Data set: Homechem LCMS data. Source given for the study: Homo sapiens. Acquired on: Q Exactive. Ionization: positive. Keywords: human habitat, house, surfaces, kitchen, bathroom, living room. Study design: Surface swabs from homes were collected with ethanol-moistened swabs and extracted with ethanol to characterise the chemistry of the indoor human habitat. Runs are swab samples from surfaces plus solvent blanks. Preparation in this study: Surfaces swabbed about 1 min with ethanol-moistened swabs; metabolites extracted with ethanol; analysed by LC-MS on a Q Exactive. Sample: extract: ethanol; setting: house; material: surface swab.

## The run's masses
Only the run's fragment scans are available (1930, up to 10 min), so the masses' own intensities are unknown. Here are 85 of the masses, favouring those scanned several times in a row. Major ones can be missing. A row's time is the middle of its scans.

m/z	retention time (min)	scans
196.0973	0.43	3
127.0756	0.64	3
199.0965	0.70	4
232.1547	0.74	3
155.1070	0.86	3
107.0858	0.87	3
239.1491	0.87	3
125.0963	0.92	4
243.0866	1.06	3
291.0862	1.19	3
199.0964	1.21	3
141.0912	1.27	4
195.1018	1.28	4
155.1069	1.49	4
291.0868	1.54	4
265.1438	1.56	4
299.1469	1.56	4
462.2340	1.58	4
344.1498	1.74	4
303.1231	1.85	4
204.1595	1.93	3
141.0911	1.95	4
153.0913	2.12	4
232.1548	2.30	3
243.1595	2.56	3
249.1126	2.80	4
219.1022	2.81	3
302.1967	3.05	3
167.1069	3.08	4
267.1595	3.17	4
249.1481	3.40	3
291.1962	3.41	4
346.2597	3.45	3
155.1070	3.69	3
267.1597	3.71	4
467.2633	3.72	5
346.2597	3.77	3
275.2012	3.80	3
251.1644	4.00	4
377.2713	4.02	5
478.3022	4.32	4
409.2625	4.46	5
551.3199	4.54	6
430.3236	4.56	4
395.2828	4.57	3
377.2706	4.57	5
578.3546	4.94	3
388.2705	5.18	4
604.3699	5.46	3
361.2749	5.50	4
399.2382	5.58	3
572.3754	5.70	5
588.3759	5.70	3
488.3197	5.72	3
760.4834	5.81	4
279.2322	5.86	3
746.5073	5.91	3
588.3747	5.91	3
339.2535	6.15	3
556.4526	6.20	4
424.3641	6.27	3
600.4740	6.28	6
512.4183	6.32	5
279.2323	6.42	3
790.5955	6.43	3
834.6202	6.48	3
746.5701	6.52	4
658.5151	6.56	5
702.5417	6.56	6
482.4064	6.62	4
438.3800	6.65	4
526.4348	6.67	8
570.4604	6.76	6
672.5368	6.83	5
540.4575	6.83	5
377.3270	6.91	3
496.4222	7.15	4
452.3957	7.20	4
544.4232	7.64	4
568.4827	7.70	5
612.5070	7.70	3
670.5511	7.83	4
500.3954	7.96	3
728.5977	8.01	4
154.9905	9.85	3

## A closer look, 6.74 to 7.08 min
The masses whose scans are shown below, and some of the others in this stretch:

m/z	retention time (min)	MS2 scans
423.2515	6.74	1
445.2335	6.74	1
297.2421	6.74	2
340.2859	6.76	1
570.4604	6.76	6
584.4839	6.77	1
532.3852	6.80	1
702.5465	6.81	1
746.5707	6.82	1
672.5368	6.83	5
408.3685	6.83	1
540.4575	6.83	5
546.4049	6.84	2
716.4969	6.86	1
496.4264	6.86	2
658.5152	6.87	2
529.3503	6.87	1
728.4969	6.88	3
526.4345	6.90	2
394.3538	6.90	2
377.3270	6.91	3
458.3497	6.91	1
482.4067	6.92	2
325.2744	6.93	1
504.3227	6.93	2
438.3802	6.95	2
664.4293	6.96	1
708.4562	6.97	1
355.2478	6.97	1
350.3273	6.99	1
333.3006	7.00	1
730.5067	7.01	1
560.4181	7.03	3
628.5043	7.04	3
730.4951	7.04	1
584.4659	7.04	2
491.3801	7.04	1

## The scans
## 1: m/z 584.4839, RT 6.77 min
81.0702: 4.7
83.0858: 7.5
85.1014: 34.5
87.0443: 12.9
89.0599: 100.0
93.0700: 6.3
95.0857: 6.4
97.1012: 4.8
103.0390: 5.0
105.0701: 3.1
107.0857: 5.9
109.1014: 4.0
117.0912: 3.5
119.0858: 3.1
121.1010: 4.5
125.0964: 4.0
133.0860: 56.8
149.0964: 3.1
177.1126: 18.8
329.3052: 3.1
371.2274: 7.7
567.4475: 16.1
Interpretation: Small ions: 107.0857 C8H11+, 103.0390 C4H7O3+, 95.0857 C7H11+, 93.0700 C7H9+, 89.0599 C4H9O2+, 87.0443 C4H7O2+, 85.1014 C6H13+, 83.0858 C6H11+. Often a marker: 89.0599 (polyethylene glycol unit); isomers are possible. No formula scored well. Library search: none.

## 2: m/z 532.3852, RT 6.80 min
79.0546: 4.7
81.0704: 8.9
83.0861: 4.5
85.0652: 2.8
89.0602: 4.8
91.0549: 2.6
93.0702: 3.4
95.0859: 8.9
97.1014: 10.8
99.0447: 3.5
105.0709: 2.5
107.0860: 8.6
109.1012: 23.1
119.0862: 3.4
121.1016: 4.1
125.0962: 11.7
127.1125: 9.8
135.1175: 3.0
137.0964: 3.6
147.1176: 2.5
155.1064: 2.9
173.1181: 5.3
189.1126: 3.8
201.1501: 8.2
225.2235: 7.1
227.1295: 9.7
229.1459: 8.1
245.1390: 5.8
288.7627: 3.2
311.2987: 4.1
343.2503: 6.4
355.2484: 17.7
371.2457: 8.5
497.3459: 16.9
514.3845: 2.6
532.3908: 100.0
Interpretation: Small ions: 173.1181 C9H17O3+, 147.1176 C11H15+, 137.0964 C9H13O+, 135.1175 C10H15+, 127.1125 C8H15O+, 119.0862 C9H11+, 109.1012 C8H13+, 107.0860 C8H11+, 99.0447 C5H7O2+, 97.1014 C7H13+, 95.0859 C7H11+, 93.0702 C7H9+, 91.0549 C7H7+, 89.0602 C4H9O2+, 85.0652 C5H9O+, 83.0861 C6H11+, 81.0704 C6H9+, 79.0546 C6H7+. Often a marker: 89.0602 (polyethylene glycol unit); isomers are possible. No formula scored well. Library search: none.

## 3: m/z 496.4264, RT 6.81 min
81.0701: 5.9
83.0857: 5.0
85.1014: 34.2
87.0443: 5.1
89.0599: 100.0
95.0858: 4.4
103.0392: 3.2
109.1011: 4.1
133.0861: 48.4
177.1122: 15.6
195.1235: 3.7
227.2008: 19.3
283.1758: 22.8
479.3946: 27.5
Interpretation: Small ions: 89.0599 C4H9O2+, 87.0443 C4H7O2+, 85.1014 C6H13+, 83.0857 C6H11+, 81.0701 C6H9+. Often a marker: 89.0599 (polyethylene glycol unit); isomers are possible. No formula scored well. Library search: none.

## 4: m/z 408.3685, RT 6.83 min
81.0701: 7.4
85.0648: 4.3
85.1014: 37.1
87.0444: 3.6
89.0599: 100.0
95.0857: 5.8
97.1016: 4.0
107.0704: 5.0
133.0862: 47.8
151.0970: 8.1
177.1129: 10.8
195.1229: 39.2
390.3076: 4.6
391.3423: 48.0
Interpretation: Tentatively 2-[2-[2-(2-tetradecoxyethoxy)ethoxy]ethoxy]ethanol, CCCCCCCCCCCCCCOCCOCCOCCOCCO or a related isomer (C22H46O5, [M+NH4]+). Confidence 0.68. Class: Organooxygen compounds.
Peak formulas, by exact mass:
m/z 391.3423 C22H47O5+ (loss of NH3)
m/z 195.1229 C8H19O5+
m/z 151.0970 C6H15O4+
m/z 107.0704 C4H11O3+
m/z 95.0857 C7H11+
m/z 85.1014 C6H13+
m/z 85.0648 C5H9O+
m/z 81.0701 C6H9+

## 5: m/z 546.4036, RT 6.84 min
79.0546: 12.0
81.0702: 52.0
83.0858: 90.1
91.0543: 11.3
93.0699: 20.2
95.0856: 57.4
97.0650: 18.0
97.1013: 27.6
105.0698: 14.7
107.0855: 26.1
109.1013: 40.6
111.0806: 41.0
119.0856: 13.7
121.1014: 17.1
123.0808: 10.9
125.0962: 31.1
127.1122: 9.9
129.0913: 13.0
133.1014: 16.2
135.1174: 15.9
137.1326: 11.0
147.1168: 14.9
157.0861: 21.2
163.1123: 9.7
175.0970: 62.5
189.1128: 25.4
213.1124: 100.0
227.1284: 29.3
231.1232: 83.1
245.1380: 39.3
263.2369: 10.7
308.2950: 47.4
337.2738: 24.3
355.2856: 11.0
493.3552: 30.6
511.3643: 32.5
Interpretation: Small ions: 163.1123 C11H15O+, 157.0861 C8H13O3+, 147.1168 C11H15+, 137.1326 C10H17+, 135.1174 C10H15+, 129.0913 C7H13O2+, 127.1122 C8H15O+, 119.0856 C9H11+, 111.0806 C7H11O+, 109.1013 C8H13+, 107.0855 C8H11+, 105.0698 C8H9+, 97.1013 C7H13+, 97.0650 C6H9O+, 95.0856 C7H11+, 93.0699 C7H9+, 91.0543 C7H7+, 83.0858 C6H11+, 81.0702 C6H9+, 79.0546 C6H7+. No formula scored well. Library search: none.

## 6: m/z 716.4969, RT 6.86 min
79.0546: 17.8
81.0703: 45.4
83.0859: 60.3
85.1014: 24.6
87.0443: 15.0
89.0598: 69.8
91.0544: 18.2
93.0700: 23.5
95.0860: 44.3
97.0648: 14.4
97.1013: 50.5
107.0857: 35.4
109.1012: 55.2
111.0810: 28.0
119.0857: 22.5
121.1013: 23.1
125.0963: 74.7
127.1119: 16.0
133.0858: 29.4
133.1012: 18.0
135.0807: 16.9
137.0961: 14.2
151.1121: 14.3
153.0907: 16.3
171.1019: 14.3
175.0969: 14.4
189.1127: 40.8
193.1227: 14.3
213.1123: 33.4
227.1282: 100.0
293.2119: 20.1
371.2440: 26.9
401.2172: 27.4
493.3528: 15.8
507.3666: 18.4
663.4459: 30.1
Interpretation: C38H70NO11+; most likely C38H66O11 as [M+NH4]+. No structure assigned. A better scan would help confirm this. Confidence 0.76.
Peak formulas, by exact mass:
m/z 663.4459 C38H63O9+ (loss of 2 H2O + NH3)
m/z 493.3528 C29H49O6+
m/z 401.2172 C20H33O8+
m/z 371.2440 C20H35O6+
m/z 293.2119 C18H29O3+
m/z 227.1282 C12H19O4+
m/z 213.1123 C11H17O4+
m/z 193.1227 C12H17O2+
m/z 189.1127 C9H17O4+
m/z 175.0969 C8H15O4+
m/z 171.1019 C9H15O3+
m/z 153.0907 C9H13O2+
m/z 151.1121 C10H15O+
m/z 137.0961 C9H13O+
m/z 127.1119 C8H15O+
m/z 119.0857 C9H11+
m/z 111.0810 C7H11O+
m/z 109.1012 C8H13+
m/z 107.0857 C8H11+
m/z 97.1013 C7H13+
m/z 97.0648 C6H9O+
m/z 95.0860 C7H11+
m/z 93.0700 C7H9+
m/z 91.0544 C7H7+
m/z 87.0443 C4H7O2+
m/z 85.1014 C6H13+
m/z 83.0859 C6H11+
m/z 81.0703 C6H9+
m/z 79.0546 C6H7+

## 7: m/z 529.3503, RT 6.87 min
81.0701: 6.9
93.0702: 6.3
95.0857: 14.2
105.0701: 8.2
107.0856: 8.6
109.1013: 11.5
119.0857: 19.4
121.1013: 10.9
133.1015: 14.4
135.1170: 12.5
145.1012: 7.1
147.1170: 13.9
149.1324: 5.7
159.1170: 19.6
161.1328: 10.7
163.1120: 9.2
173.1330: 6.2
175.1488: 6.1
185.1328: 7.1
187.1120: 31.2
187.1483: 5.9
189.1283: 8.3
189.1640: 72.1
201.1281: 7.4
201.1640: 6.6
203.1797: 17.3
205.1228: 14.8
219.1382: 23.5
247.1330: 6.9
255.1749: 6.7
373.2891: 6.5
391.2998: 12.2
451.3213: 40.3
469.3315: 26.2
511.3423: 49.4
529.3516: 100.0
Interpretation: Tentative composition C30H50NaO6+. A better scan would help confirm this. Confidence 0.83.
Peak formulas, by exact mass:
m/z 529.3516 precursor
m/z 469.3315 C30H45O4+
m/z 451.3213 C30H43O3+
m/z 391.2998 C28H39O+
m/z 373.2891 C28H37+
m/z 255.1749 C18H23O+
m/z 247.1330 C15H19O3+
m/z 219.1382 C14H19O2+
m/z 205.1228 C13H17O2+
m/z 203.1797 C15H23+
m/z 201.1640 C15H21+
m/z 201.1281 C14H17O+
m/z 189.1640 C14H21+
m/z 189.1283 C13H17O+
m/z 187.1483 C14H19+
m/z 187.1120 C13H15O+
m/z 185.1328 C14H17+
m/z 175.1488 C13H19+
m/z 173.1330 C13H17+
m/z 163.1120 C11H15O+
m/z 161.1328 C12H17+
m/z 159.1170 C12H15+
m/z 149.1324 C11H17+
m/z 147.1170 C11H15+
m/z 145.1012 C11H13+
m/z 135.1170 C10H15+
m/z 119.0857 C9H11+
m/z 109.1013 C8H13+
m/z 107.0856 C8H11+
m/z 105.0701 C8H9+
m/z 95.0857 C7H11+
m/z 93.0702 C7H9+
m/z 81.0701 C6H9+

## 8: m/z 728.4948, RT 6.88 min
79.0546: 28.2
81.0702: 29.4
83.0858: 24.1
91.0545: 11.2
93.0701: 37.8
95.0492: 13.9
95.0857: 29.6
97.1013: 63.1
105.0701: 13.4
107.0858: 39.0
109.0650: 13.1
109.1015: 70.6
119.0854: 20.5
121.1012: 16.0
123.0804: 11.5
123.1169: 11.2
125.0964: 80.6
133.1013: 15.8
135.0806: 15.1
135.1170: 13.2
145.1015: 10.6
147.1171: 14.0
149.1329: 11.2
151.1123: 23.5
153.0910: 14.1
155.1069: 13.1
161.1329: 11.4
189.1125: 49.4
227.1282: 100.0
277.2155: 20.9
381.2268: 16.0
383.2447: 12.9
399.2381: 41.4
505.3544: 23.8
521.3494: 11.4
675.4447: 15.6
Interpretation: Tentative composition C39H70NO11+.
Peak formulas, by exact mass:
m/z 521.3494 C30H49O7+
m/z 505.3544 C30H49O6+
m/z 399.2381 C21H35O7+
m/z 383.2447 C21H35O6+
m/z 381.2268 C21H33O6+
m/z 227.1282 C12H19O4+
m/z 189.1125 C9H17O4+
m/z 161.1329 C12H17+
m/z 155.1069 C9H15O2+
m/z 153.0910 C9H13O2+
m/z 151.1123 C10H15O+
m/z 149.1329 C11H17+
m/z 147.1171 C11H15+
m/z 145.1015 C11H13+
m/z 135.1170 C10H15+
m/z 123.1169 C9H15+
m/z 119.0854 C9H11+
m/z 109.1015 C8H13+
m/z 109.0650 C7H9O+
m/z 107.0858 C8H11+
m/z 105.0701 C8H9+
m/z 97.1013 C7H13+
m/z 95.0857 C7H11+
m/z 95.0492 C6H7O+
m/z 93.0701 C7H9+
m/z 91.0545 C7H7+
m/z 83.0858 C6H11+
m/z 81.0702 C6H9+
m/z 79.0546 C6H7+

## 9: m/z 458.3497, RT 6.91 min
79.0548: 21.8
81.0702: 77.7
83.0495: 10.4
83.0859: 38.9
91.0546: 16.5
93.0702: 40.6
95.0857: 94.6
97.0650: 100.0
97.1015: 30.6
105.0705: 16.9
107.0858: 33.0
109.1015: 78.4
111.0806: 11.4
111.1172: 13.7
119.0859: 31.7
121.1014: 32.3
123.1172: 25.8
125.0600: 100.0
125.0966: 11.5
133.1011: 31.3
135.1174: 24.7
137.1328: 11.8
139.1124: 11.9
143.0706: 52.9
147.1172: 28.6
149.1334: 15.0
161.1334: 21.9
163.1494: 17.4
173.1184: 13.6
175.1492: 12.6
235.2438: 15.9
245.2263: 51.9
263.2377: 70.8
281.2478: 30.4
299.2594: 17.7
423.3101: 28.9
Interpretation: Small ions: 147.1172 C11H15+, 143.0706 C7H11O3+, 139.1124 C9H15O+, 137.1328 C10H17+, 135.1174 C10H15+, 125.0600 C7H9O2+, 123.1172 C9H15+, 119.0859 C9H11+, 111.1172 C8H15+, 111.0806 C7H11O+, 109.1015 C8H13+, 107.0858 C8H11+, 105.0705 C8H9+, 97.1015 C7H13+, 97.0650 C6H9O+, 95.0857 C7H11+, 93.0702 C7H9+, 91.0546 C7H7+, 83.0859 C6H11+, 83.0495 C5H7O+, 81.0702 C6H9+, 79.0548 C6H7+. Often a marker: 91.0546 (benzyl or tropylium); isomers are possible. Candidate ion formulas, none certain: C25H48NO6+, score 0.45. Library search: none.

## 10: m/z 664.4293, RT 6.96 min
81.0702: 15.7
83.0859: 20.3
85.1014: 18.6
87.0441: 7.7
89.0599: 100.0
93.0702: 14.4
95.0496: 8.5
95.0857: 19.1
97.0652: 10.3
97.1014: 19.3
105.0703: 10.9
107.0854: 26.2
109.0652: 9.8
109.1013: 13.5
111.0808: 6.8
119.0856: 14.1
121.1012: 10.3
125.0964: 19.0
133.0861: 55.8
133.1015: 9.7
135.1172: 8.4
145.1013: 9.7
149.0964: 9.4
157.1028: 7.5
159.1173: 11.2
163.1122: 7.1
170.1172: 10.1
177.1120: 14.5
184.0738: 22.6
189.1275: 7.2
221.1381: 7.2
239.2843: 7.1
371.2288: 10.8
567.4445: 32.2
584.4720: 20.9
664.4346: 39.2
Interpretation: Tentative composition C30H66NO12S+. A better scan would help confirm this. Confidence 0.55.
Structure candidates for C30H62O12S [M+NH4]+, most likely first:
CCCCCCCCCCCCCCOCCOCCOCCOCCOCCOCCOCCOCCOS(=O)(=O)O (0.30)
none of these (0.70)
Peak formulas, by exact mass:
m/z 664.4346 precursor
m/z 371.2288 C16H35O9+
m/z 221.1381 C10H21O5+
m/z 189.1275 C13H17O+
m/z 177.1120 C8H17O4+
m/z 170.1172 C9H16NO2+
m/z 163.1122 C11H15O+
m/z 159.1173 C12H15+
m/z 149.0964 C10H13O+
m/z 145.1013 C11H13+
m/z 135.1172 C10H15+
m/z 119.0856 C9H11+
m/z 111.0808 C7H11O+
m/z 109.1013 C8H13+
m/z 109.0652 C7H9O+
m/z 107.0854 C8H11+
m/z 105.0703 C8H9+
m/z 97.1014 C7H13+
m/z 97.0652 C6H9O+
m/z 95.0857 C7H11+
m/z 95.0496 C6H7O+
m/z 93.0702 C7H9+
m/z 89.0599 C4H9O2+
m/z 87.0441 C4H7O2+
m/z 85.1014 C6H13+
m/z 83.0859 C6H11+
m/z 81.0702 C6H9+

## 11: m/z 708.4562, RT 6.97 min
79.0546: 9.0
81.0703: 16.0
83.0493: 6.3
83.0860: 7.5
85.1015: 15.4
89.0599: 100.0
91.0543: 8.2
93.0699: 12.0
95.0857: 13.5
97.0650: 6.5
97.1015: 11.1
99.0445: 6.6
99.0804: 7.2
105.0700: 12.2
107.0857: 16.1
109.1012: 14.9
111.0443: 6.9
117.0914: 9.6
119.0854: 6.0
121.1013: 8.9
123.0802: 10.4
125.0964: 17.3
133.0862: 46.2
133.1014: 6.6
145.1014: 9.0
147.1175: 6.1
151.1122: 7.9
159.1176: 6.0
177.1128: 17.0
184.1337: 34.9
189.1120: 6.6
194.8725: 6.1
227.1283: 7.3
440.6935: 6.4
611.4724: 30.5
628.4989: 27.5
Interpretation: Tentative composition C32H70NO13S+. A better scan would help confirm this. Confidence 0.80.
Peak formulas, by exact mass:
m/z 611.4724 C32H67O10+ (loss of H3NO3S)
m/z 227.1283 C12H19O4+
m/z 189.1120 C9H17O4+
m/z 184.1337 C10H18NO2+
m/z 177.1128 C8H17O4+
m/z 159.1176 C12H15+
m/z 151.1122 C10H15O+
m/z 147.1175 C11H15+
m/z 145.1014 C11H13+
m/z 119.0854 C9H11+
m/z 117.0914 C6H13O2+
m/z 111.0443 C6H7O2+
m/z 109.1012 C8H13+
m/z 107.0857 C8H11+
m/z 105.0700 C8H9+
m/z 99.0804 C6H11O+
m/z 99.0445 C5H7O2+
m/z 97.1015 C7H13+
m/z 97.0650 C6H9O+
m/z 95.0857 C7H11+
m/z 93.0699 C7H9+
m/z 91.0543 C7H7+
m/z 89.0599 C4H9O2+
m/z 85.1015 C6H13+
m/z 83.0860 C6H11+
m/z 83.0493 C5H7O+
m/z 81.0703 C6H9+
m/z 79.0546 C6H7+

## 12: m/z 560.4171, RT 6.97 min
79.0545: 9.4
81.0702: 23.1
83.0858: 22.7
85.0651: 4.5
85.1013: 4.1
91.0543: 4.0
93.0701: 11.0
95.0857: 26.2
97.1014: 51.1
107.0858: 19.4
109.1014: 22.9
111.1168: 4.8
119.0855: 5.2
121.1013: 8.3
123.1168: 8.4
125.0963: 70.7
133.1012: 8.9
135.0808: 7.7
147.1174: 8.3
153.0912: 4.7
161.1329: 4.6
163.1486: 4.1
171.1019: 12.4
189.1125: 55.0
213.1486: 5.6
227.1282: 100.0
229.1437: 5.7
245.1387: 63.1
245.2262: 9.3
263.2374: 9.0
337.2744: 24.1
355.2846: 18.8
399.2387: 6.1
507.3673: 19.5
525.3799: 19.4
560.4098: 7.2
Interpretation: Tentative composition C30H58NO8+.
Peak formulas, by exact mass:
m/z 525.3799 C30H53O7+ (loss of H2O + NH3)
m/z 507.3673 C30H51O6+ (loss of 2 H2O + NH3)
m/z 355.2846 C21H39O4+
m/z 337.2744 C21H37O3+
m/z 263.2374 C18H31O+
m/z 245.2262 C18H29+
m/z 245.1387 C12H21O5+
m/z 229.1437 C12H21O4+
m/z 227.1282 C12H19O4+
m/z 213.1486 C12H21O3+
m/z 189.1125 C9H17O4+
m/z 171.1019 C9H15O3+
m/z 163.1486 C12H19+
m/z 161.1329 C12H17+
m/z 153.0912 C9H13O2+
m/z 147.1174 C11H15+
m/z 123.1168 C9H15+
m/z 119.0855 C9H11+
m/z 111.1168 C8H15+
m/z 109.1014 C8H13+
m/z 107.0858 C8H11+
m/z 97.1014 C7H13+
m/z 95.0857 C7H11+
m/z 93.0701 C7H9+
m/z 91.0543 C7H7+
m/z 85.1013 C6H13+
m/z 85.0651 C5H9O+
m/z 83.0858 C6H11+
m/z 81.0702 C6H9+
m/z 79.0545 C6H7+

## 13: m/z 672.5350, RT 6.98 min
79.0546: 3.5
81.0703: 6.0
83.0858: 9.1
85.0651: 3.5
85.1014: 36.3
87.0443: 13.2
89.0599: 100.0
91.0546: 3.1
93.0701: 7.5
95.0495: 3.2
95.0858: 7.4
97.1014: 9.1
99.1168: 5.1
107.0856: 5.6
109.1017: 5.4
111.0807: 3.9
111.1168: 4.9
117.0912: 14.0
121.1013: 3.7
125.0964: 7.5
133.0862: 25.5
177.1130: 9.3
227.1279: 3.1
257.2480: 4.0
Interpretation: Small ions: 117.0912 C6H13O2+, 109.1017 C8H13+, 107.0856 C8H11+, 99.1168 C7H15+, 97.1014 C7H13+, 95.0858 C7H11+, 93.0701 C7H9+, 89.0599 C4H9O2+, 87.0443 C4H7O2+, 85.1014 C6H13+, 83.0858 C6H11+, 81.0703 C6H9+. Often a marker: 89.0599 (polyethylene glycol unit); isomers are possible. No formula scored well. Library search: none.

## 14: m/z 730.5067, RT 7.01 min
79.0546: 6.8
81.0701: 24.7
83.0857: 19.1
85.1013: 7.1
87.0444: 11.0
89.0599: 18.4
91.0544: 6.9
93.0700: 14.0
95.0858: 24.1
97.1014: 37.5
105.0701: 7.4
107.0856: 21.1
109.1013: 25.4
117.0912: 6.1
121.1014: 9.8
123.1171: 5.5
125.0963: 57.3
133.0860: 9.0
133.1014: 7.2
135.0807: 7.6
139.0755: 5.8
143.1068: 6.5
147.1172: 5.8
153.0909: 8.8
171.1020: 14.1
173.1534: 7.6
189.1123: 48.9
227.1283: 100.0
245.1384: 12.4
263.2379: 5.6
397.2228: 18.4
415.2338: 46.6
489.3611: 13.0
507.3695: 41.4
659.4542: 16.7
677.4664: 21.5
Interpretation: Small ions: 171.1020 C9H15O3+, 147.1172 C11H15+, 143.1068 C8H15O2+, 123.1171 C9H15+, 117.0912 C6H13O2+, 109.1013 C8H13+, 107.0856 C8H11+, 105.0701 C8H9+, 97.1014 C7H13+, 95.0858 C7H11+, 93.0700 C7H9+, 91.0544 C7H7+, 89.0599 C4H9O2+, 87.0444 C4H7O2+, 85.1013 C6H13+, 83.0857 C6H11+, 81.0701 C6H9+, 79.0546 C6H7+. Often a marker: 89.0599 (polyethylene glycol unit); isomers are possible. No formula scored well. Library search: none.

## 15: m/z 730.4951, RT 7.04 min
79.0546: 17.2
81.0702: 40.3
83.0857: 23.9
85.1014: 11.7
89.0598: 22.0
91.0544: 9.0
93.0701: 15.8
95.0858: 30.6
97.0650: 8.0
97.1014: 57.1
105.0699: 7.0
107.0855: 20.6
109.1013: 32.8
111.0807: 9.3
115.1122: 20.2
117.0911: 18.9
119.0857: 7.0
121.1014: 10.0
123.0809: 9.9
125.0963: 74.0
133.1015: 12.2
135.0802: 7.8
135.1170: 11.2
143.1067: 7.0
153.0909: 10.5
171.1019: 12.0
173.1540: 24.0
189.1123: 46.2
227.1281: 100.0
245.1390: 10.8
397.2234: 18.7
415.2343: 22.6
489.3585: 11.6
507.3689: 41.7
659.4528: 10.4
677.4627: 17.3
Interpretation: Small ions: 173.1540 C10H21O2+, 171.1019 C9H15O3+, 143.1067 C8H15O2+, 135.1170 C10H15+, 119.0857 C9H11+, 117.0911 C6H13O2+, 115.1122 C7H15O+, 111.0807 C7H11O+, 109.1013 C8H13+, 107.0855 C8H11+, 105.0699 C8H9+, 97.1014 C7H13+, 97.0650 C6H9O+, 95.0858 C7H11+, 93.0701 C7H9+, 91.0544 C7H7+, 89.0598 C4H9O2+, 85.1014 C6H13+, 83.0857 C6H11+, 81.0702 C6H9+, 79.0546 C6H7+. Often a marker: 89.0598 (polyethylene glycol unit); isomers are possible. Candidate ion formulas, none certain: C39H72NO9S+, score 0.26. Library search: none.

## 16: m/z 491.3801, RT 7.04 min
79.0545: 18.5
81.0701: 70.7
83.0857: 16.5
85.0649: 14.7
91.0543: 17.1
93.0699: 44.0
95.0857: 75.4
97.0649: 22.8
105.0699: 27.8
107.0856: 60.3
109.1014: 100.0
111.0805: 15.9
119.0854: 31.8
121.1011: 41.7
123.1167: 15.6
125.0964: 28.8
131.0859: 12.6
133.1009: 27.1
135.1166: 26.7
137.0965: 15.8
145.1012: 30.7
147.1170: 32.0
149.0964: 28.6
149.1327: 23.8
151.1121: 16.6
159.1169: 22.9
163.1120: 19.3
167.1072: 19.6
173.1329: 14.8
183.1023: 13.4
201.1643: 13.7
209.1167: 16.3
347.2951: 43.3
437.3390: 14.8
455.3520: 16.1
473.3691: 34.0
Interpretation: Mass differences fit H2O to 473.3691. Small ions: 173.1329 C13H17+, 167.1072 C10H15O2+, 163.1120 C11H15O+, 159.1169 C12H15+, 151.1121 C10H15O+, 149.1327 C11H17+, 149.0964 C10H13O+, 147.1170 C11H15+, 145.1012 C11H13+, 137.0965 C9H13O+, 135.1166 C10H15+, 131.0859 C10H11+, 123.1167 C9H15+, 119.0854 C9H11+, 111.0805 C7H11O+, 109.1014 C8H13+, 107.0856 C8H11+, 105.0699 C8H9+, 97.0649 C6H9O+, 95.0857 C7H11+, 93.0699 C7H9+, 91.0543 C7H7+, 85.0649 C5H9O+, 83.0857 C6H11+, 81.0701 C6H9+, 79.0545 C6H7+. Often a marker: 91.0543 (benzyl or tropylium); isomers are possible. Candidate ion formulas, none certain: C24H51N4O6+, score 0.16. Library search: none.

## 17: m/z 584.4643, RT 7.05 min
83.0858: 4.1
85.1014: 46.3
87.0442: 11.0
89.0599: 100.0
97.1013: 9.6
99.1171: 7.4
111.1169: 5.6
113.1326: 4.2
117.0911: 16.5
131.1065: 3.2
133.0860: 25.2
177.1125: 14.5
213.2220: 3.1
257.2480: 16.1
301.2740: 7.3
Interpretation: Small ions: 117.0911 C6H13O2+, 111.1169 C8H15+, 99.1171 C7H15+, 97.1013 C7H13+, 89.0599 C4H9O2+, 87.0442 C4H7O2+, 85.1014 C6H13+. Often a marker: 89.0599 (polyethylene glycol unit); isomers are possible. No formula scored well. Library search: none.

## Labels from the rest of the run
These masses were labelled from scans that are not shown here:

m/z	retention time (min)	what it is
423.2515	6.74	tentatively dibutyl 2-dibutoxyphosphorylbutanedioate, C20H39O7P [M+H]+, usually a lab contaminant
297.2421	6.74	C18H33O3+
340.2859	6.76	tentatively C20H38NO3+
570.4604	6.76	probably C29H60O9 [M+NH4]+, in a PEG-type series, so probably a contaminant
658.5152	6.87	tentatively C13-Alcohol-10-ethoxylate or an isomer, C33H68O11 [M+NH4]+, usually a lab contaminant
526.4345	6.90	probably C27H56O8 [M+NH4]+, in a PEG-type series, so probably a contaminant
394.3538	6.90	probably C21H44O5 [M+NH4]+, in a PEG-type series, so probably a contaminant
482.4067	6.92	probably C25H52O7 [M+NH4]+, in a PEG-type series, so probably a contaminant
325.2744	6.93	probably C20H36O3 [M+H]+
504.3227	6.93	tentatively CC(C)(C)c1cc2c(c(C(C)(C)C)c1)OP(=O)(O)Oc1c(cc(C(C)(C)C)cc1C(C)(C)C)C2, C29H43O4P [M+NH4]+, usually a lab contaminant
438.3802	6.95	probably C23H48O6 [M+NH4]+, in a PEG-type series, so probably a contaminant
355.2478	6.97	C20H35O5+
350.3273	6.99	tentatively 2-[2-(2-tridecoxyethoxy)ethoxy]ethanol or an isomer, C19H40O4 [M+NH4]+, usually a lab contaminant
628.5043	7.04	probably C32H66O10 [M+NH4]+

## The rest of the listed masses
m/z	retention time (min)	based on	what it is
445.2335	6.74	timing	probably [M+Na]+ of the molecule that gives 423.2515 (tentatively dibutyl 2-dibutoxyphosphorylbutanedioate), usually a lab contaminant
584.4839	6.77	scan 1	unknown
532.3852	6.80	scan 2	unknown
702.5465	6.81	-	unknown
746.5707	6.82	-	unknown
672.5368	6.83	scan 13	unknown
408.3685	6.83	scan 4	tentatively 2-[2-[2-(2-tetradecoxyethoxy)ethoxy]ethoxy]ethanol or an isomer, C22H46O5 [M+NH4]+, usually a lab contaminant
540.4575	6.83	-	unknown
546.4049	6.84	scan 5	unknown
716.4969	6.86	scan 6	probably C38H66O11 [M+NH4]+
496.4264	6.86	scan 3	unknown
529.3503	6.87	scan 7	tentatively C30H50NaO6+
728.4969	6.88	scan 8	tentatively C39H70NO11+
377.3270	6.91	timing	probably [M+H]+ of the molecule that gives 394.3538 (C21H44O5), in a PEG-type series, so probably a contaminant
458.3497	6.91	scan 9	unknown
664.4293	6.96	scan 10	tentatively C30H66NO12S+
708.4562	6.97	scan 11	tentatively C32H70NO13S+
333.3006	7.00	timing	probably [M+H]+ of the molecule that gives 350.3273 (tentatively 2-[2-(2-tridecoxyethoxy)ethoxy]ethanol or an isomer), usually a lab contaminant
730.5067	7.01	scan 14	unknown
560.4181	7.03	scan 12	tentatively C30H58NO8+
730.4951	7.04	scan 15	unknown
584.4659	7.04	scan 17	unknown
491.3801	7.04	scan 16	unknown

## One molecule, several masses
- At 6.74 min, 2 masses probably come from one molecule, tentatively dibutyl 2-dibutoxyphosphorylbutanedioate (C20H39O7P), usually a lab contaminant: 423.2515 [M+H]+ and 445.2335 [M+Na]+.
- At 6.90 min, 2 masses probably come from one molecule, C21H44O5, in a PEG-type series, so probably a contaminant: 394.3538 [M+NH4]+ and 377.3270 [M+H]+.
- At 6.99 min, 2 masses probably come from one molecule, tentatively 2-[2-(2-tridecoxyethoxy)ethoxy]ethanol or an isomer (C19H40O4), usually a lab contaminant: 350.3273 [M+NH4]+ and 333.3006 [M+H]+.